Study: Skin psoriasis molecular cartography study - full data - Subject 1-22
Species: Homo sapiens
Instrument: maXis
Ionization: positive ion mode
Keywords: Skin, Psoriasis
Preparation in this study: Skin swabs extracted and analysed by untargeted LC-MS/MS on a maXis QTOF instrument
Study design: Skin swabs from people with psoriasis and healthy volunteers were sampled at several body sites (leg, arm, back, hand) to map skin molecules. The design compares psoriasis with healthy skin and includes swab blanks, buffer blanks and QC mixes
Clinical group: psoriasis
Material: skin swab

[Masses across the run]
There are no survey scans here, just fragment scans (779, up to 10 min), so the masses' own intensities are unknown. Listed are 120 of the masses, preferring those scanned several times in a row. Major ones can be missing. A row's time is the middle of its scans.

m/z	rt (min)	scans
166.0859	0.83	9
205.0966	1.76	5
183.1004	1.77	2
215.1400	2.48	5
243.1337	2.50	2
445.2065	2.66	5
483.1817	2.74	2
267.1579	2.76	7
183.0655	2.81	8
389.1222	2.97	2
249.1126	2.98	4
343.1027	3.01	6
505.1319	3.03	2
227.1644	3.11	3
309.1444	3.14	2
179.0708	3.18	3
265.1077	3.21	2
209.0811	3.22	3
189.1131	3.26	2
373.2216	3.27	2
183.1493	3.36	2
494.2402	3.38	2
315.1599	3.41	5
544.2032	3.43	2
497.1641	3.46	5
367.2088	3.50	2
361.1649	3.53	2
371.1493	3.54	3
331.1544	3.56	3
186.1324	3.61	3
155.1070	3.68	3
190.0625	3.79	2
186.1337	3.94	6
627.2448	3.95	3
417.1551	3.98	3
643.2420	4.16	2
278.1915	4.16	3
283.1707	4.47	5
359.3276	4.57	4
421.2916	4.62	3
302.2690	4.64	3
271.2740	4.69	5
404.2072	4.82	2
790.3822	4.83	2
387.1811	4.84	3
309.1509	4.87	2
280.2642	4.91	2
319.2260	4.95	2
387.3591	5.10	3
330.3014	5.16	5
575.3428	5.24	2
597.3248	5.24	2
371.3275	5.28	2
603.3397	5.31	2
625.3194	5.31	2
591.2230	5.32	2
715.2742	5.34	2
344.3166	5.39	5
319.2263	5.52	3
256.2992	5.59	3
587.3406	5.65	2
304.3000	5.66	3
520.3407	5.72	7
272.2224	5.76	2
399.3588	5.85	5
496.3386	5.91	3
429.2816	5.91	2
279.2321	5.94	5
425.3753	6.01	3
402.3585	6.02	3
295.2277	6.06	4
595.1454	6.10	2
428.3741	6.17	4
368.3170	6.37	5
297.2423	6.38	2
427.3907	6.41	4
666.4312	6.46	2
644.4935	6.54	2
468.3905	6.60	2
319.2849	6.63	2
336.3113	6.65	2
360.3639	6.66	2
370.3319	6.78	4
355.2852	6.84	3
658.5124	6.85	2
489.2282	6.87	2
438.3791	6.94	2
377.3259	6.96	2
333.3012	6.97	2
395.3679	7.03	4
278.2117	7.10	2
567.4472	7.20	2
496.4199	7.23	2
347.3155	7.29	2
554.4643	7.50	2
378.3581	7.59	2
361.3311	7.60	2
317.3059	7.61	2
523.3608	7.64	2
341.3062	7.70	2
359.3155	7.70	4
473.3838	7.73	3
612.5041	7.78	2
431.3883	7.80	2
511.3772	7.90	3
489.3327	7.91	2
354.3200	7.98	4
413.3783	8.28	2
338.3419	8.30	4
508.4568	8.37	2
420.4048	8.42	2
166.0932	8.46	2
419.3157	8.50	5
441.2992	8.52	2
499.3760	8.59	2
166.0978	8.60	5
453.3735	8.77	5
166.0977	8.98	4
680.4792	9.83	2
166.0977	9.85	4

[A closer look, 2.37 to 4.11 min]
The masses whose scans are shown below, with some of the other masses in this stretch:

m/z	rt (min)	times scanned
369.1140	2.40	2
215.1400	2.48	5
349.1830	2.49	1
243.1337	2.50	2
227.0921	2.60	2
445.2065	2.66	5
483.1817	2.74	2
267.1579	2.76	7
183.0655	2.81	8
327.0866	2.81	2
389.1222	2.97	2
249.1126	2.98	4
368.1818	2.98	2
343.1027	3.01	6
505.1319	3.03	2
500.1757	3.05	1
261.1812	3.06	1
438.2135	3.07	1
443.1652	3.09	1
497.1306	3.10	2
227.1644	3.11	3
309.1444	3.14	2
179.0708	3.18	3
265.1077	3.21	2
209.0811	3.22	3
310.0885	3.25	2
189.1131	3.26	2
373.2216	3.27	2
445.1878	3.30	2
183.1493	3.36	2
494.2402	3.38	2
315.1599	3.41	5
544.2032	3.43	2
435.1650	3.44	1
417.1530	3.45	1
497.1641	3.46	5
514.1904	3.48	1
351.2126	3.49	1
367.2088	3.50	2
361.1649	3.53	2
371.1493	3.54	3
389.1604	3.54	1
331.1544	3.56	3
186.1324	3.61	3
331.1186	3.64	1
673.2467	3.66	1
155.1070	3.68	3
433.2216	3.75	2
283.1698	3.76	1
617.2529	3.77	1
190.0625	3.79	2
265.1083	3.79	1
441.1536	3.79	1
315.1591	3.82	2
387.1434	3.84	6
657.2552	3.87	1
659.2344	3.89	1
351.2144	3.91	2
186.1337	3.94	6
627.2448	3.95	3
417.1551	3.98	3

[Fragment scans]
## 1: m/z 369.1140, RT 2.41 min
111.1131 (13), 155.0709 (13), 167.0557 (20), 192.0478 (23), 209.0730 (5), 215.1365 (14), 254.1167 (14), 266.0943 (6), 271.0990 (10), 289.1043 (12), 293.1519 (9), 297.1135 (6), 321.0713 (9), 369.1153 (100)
Ion formula probably C15H22NaO9+. Another ion of the same compound would help confirm this.

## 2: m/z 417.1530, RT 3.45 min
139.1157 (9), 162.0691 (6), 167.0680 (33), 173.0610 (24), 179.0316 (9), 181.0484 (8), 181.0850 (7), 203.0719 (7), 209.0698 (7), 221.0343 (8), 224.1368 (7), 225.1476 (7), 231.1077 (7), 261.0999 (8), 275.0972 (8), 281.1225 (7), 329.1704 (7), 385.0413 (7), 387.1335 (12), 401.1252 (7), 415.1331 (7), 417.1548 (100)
Ion formula probably C22H25O8+. Another ion of the same compound would help confirm this.

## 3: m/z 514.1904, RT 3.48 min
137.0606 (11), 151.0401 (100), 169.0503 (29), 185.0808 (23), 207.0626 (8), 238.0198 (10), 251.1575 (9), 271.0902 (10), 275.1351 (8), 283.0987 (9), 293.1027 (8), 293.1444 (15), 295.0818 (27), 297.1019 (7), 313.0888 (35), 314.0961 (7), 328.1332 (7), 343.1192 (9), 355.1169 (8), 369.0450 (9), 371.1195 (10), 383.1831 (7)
[M+NH4]+ of C23H28O12; a weak lead is COc1cc(C(=O)OCC2OC(Oc3cc(OC)c(OC)c(OC)c3)C(O)C(O)C2O)ccc1O or something close to it. (p = 0.51). Likely class: Tannins.
Peak assignments: 371.1195 = C13H23O12+; 369.0450 = C15H13O11+; 355.1169 = C20H19O6+; 295.0818 = C14H15O7+; 293.1027 = C15H17O6+; 238.0198 = C6H8NO9+; 185.0808 = C9H13O4+; 169.0503 = C8H9O4+; 151.0401 = C8H7O3+; 137.0606 = C8H9O2+
Structure candidates for C23H28O12 [M+NH4]+, most likely first: COc1cc(C(=O)OCC2OC(Oc3cc(OC)c(OC)c(OC)c3)C(O)C(O)C2O)ccc1O, p=16%; something else, p=84%

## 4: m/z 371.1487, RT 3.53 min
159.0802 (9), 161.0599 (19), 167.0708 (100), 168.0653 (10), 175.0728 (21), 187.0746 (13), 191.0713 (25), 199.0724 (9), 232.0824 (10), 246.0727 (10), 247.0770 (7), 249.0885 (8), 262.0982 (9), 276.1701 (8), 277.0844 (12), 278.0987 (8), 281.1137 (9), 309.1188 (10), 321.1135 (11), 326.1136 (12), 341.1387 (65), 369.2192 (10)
Ion formula probably C21H23O6+. (p = 0.80).
Peak assignments: 341.1387 = C20H21O5+ (CH2O lost); 326.1136 = C19H18O5+•; 321.1135 = C20H17O4+; 277.0844 = C18H13O3+; 191.0713 = C11H11O3+; 187.0746 = C12H11O2+; 167.0708 = C9H11O3+; 161.0599 = C10H9O2+; 159.0802 = C11H11O+

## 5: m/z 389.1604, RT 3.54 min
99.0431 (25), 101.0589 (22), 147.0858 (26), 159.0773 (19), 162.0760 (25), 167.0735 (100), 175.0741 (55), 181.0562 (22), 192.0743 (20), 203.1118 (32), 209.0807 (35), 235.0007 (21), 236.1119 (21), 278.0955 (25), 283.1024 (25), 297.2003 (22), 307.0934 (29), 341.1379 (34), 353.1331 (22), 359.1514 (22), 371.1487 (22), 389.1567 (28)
Ion formula C21H25O7+; adduct and structure open. This scan alone may not settle the call. Much of the strong signal is not assigned to this ion.

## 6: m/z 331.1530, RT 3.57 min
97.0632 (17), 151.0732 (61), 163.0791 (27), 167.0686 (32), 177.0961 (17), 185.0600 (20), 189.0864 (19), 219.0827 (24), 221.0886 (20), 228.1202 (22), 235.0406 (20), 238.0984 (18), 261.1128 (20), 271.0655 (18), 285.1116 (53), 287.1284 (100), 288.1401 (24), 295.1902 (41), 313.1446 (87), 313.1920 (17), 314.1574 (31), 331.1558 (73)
Likely formula C19H22O5 ([M+H]+, ion C19H23O5+). Much of the strong signal is not assigned to this ion.

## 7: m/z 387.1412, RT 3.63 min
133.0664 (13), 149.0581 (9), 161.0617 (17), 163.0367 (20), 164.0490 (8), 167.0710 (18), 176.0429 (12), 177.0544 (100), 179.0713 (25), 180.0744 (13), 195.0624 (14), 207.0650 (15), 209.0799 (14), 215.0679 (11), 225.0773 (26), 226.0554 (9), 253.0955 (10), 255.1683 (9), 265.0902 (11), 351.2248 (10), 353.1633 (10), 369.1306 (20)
Ion formula probably C21H23O7+. This scan alone may not settle the call. (p = 0.89).
Peak assignments: 369.1306 = C21H21O6+ (H2O lost); 209.0799 = C11H13O4+; 207.0650 = C11H11O4+; 179.0713 = C10H11O3+; 177.0544 = C10H9O3+; 167.0710 = C9H11O3+
Structure candidates, most likely first: Nitidanin, COc1cc(C2Oc3cc(C=CCO)cc(OC)c3OC2CO)cc(OC)c1O as [M+H-H2O]+, p=8%; COc1cc(C=CC(=O)CC(=O)CC(O)c2ccc(O)c(OC)c2)ccc1O as [M+H]+, p=6%; something else, p=86%

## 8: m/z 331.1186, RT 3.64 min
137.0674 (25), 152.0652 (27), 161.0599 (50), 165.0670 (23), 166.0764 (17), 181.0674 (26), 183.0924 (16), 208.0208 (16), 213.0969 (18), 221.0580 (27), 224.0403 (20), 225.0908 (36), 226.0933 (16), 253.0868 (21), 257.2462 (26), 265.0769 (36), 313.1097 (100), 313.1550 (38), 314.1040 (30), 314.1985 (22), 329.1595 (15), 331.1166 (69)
Ion formula probably C18H19O6+. This scan alone may not settle the call. Much of the strong signal is not assigned to this ion.

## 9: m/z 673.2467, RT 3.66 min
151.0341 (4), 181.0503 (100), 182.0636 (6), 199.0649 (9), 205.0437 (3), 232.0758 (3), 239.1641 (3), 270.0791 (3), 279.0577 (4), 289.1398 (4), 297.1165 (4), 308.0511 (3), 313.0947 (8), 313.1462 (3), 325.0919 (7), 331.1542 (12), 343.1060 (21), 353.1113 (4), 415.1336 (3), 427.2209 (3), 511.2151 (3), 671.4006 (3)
Likely formula C34H40O14 ([M+H]+, ion C34H41O14+). This scan alone may not settle the call. (p = 0.91).
Peak assignments: 331.1542 = C19H23O5+; 325.0919 = C15H17O8+; 181.0503 = C9H9O4+

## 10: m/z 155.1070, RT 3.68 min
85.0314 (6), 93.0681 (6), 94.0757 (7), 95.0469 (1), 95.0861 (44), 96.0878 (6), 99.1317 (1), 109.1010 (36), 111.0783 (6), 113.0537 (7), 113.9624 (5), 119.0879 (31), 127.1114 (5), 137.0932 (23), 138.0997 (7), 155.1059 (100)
Ion formula C9H15O2+; adduct and structure open. This scan alone may not settle the call.

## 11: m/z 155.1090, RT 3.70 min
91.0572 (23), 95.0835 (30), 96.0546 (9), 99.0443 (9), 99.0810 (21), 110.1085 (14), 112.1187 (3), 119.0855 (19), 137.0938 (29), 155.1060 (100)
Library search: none. No formula scored well. Small ions: 99.0810 C6H11O+.

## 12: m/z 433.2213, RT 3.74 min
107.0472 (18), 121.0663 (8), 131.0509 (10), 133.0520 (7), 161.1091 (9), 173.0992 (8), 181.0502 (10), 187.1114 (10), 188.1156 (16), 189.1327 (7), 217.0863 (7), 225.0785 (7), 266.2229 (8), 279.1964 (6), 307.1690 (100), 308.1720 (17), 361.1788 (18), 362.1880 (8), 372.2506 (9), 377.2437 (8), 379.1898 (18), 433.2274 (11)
Ion formula probably C24H33O7+. This scan alone may not settle the call. (p = 0.73).
Peak assignments: 379.1898 = C24H27O4+ (3 H2O lost); 361.1788 = C24H25O3+; 307.1690 = C21H23O2+; 279.1964 = C17H27O3+; 217.0863 = C13H13O3+; 187.1114 = C13H15O+; 181.0502 = C9H9O4+

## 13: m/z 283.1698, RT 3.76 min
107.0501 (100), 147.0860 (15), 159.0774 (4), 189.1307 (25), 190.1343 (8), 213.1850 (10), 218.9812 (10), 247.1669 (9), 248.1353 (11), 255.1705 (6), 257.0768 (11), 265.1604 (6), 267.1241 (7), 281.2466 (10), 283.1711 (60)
Ion formula probably C19H23O2+. (p = 0.79).
Peak assignments: 283.1711 = C19H23O2+ (precursor); 265.1604 = C19H21O+ (H2O lost); 107.0501 = C7H7O+

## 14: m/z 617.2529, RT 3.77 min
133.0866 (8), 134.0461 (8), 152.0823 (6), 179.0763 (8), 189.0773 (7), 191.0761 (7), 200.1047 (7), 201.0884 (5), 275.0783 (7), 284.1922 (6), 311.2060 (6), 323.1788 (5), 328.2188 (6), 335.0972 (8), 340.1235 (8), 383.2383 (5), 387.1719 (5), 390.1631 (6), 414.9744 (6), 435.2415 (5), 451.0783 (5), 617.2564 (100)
Ion formula probably C30H42NaO12+. This scan alone may not settle the call.

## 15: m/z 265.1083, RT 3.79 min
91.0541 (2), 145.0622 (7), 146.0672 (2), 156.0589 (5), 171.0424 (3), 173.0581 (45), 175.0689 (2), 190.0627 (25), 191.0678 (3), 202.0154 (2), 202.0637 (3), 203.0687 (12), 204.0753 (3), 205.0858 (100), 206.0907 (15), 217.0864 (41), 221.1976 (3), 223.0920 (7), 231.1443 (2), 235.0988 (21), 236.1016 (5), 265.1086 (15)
Ion formula C14H17O5+; adduct and structure open. This scan alone may not settle the call. (p = 0.96).
Peak assignments: 265.1086 = C14H17O5+ (precursor); 217.0864 = C13H13O3+ (CH4O2 lost); 205.0858 = C12H13O3+ (C2H4O2 lost); 203.0687 = C12H11O3+ (C2H6O2 lost); 190.0627 = C11H10O3+•

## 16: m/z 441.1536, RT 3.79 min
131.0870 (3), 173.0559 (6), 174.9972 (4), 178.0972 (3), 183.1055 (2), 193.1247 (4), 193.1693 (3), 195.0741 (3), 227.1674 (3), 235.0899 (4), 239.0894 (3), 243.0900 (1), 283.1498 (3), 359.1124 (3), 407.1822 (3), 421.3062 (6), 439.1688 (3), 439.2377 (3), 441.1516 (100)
Ion formula probably C22H26NaO8+. This scan alone may not settle the call.

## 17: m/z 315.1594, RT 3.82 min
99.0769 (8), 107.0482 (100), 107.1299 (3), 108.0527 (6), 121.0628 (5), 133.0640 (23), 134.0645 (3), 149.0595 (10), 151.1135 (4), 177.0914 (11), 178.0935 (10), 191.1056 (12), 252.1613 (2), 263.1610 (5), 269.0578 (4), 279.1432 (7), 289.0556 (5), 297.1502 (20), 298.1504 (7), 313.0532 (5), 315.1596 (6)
Likely formula C19H22O4 ([M+H]+, ion C19H23O4+). This scan alone may not settle the call. (p = 0.83).
Peak assignments: 315.1596 = C19H23O4+ (precursor); 297.1502 = C19H21O3+ (H2O lost); 191.1056 = C12H15O2+; 177.0914 = C11H13O2+; 149.0595 = C9H9O2+; 133.0640 = C9H9O+; 107.0482 = C7H7O+

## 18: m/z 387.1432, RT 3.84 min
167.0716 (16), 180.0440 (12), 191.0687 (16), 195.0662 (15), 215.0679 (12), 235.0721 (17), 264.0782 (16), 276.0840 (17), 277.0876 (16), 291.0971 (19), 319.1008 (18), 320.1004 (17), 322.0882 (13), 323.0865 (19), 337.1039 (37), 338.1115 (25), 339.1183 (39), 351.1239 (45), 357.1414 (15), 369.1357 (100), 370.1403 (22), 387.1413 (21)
Likely formula C21H22O7 ([M+H]+, ion C21H23O7+).

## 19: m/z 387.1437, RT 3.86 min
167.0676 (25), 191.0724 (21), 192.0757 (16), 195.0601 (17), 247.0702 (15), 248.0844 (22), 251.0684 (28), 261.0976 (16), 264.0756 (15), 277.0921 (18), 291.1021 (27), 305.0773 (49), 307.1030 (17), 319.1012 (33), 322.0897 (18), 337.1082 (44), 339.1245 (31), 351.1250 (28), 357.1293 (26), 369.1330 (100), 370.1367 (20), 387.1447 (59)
Ion formula probably C21H23O7+. This scan alone may not settle the call.

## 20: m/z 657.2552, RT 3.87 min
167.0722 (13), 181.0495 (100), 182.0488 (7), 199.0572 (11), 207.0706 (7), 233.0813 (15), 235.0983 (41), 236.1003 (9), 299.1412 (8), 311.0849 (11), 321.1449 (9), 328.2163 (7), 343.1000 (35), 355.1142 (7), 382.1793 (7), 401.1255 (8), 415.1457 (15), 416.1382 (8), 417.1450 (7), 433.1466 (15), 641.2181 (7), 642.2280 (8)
Ion formula probably C34H41O13+. This scan alone may not settle the call. (p = 0.81).
Peak assignments: 641.2181 = C33H37O13+ (CH4 lost); 433.1466 = C22H25O9+; 415.1457 = C15H27O13+; 343.1000 = C15H19O9+; 299.1412 = C22H19O+; 233.0813 = C13H13O4+; 181.0495 = C9H9O4+

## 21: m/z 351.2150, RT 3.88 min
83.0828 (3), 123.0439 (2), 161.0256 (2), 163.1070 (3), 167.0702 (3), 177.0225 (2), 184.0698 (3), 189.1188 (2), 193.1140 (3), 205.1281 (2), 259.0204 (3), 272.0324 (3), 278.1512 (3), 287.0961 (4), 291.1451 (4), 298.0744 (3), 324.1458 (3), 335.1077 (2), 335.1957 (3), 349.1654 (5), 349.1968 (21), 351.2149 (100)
Ion formula C20H31O5+; adduct and structure open. This scan alone may not settle the call.

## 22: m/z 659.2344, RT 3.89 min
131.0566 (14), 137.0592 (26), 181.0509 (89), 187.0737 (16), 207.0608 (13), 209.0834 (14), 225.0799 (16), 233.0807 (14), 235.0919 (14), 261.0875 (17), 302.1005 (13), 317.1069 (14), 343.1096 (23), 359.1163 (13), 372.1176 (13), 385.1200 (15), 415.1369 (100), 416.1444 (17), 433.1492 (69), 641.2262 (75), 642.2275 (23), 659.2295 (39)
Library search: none. Tentative formulas, best first: C34H35N4O10+, score 0.18. Mass differences fit H2O to 641.2262.

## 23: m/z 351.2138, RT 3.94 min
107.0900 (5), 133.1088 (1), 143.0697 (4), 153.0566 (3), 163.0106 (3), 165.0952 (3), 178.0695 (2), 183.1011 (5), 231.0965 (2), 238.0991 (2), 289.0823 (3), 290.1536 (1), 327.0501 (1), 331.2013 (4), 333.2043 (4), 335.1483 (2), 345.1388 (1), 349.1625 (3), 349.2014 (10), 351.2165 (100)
Ion formula probably C20H31O5+. This scan alone may not settle the call.

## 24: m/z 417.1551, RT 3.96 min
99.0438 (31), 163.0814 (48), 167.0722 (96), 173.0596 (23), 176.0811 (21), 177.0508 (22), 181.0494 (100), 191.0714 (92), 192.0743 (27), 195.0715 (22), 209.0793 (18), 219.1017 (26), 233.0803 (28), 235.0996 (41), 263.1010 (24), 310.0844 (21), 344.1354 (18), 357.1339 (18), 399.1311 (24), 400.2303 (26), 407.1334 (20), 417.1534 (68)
Ion formula probably C22H25O8+. Possibly formed in the source.

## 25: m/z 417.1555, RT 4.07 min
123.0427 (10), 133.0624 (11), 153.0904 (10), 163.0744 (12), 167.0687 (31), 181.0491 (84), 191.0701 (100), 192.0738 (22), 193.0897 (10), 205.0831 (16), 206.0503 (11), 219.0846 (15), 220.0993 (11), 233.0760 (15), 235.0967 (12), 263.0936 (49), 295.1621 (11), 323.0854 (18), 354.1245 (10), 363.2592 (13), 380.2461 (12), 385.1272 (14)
Ion formula probably C22H25O8+. Possibly formed in the source. (p = 0.60).
Peak assignments: 385.1272 = C21H21O7+ (CH4O lost); 235.0967 = C13H15O4+; 219.0846 = C9H15O6+; 191.0701 = C11H11O3+; 181.0491 = C9H9O4+; 163.0744 = C10H11O2+; 153.0904 = C9H13O2+; 123.0427 = C7H7O2+

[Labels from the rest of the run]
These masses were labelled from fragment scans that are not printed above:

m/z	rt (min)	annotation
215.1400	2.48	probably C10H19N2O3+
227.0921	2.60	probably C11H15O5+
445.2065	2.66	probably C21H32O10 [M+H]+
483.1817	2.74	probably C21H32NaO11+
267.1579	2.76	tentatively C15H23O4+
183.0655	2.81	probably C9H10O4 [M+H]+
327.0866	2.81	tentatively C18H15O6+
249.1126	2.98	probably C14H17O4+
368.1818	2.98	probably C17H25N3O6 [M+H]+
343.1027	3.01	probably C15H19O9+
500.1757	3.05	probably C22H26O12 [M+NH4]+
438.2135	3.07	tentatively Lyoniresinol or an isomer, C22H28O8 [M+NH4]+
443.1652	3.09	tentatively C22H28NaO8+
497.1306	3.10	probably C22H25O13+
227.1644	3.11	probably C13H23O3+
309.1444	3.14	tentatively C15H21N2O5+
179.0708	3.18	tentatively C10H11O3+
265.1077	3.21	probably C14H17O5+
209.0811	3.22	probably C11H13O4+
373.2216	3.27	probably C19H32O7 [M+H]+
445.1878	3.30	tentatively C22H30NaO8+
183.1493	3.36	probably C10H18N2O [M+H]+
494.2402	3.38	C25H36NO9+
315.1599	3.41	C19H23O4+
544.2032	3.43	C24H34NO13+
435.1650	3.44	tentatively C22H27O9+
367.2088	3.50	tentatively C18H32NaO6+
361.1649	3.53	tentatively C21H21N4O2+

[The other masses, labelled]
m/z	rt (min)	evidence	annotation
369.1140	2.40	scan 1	tentatively C15H22NaO9+
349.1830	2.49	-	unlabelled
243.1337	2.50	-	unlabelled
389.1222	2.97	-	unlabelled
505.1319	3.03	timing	probably [M+Na]+ of the molecule that gives 500.1757 (C22H26O12)
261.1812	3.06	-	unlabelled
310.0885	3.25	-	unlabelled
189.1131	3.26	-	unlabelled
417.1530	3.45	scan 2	tentatively C22H25O8+
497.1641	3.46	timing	probably [M+H]+ of the molecule that gives 514.1904 (C23H28O12)
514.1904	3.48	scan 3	tentatively COc1cc(C(=O)OCC2OC(Oc3cc(OC)c(OC)c(OC)c3)C(O)C(O)C2O)ccc1O or an isomer, C23H28O12 [M+NH4]+
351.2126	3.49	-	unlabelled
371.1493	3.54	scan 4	tentatively C21H23O6+
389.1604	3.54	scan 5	probably C21H25O7+ (the spectrum may be mixed)
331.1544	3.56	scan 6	probably C19H22O5 [M+H]+ (the spectrum may be mixed)
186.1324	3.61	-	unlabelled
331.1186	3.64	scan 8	tentatively C18H19O6+ (the spectrum may be mixed)
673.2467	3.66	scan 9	probably C34H40O14 [M+H]+
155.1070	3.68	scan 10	probably C9H15O2+
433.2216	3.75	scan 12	tentatively C24H33O7+
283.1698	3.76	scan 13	tentatively C19H23O2+
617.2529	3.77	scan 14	tentatively C30H42NaO12+
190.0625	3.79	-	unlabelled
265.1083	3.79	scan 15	probably C14H17O5+
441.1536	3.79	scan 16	tentatively C22H26NaO8+
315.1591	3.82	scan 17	probably C19H22O4 [M+H]+
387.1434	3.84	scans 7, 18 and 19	probably C21H22O7 [M+H]+
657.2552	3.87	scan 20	tentatively C34H41O13+
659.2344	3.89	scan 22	unlabelled
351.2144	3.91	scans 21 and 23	probably C20H31O5+
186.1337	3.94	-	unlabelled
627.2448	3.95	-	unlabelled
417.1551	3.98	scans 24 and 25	tentatively C22H25O8+

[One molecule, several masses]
- At 3.05 min, 2 masses probably come from one molecule, C22H26O12: 500.1757 [M+NH4]+ and 505.1319 [M+Na]+.
- At 3.48 min, 2 masses probably come from one molecule, tentatively COc1cc(C(=O)OCC2OC(Oc3cc(OC)c(OC)c(OC)c3)C(O)C(O)C2O)ccc1O or an isomer (C23H28O12): 514.1904 [M+NH4]+ and 497.1641 [M+H]+.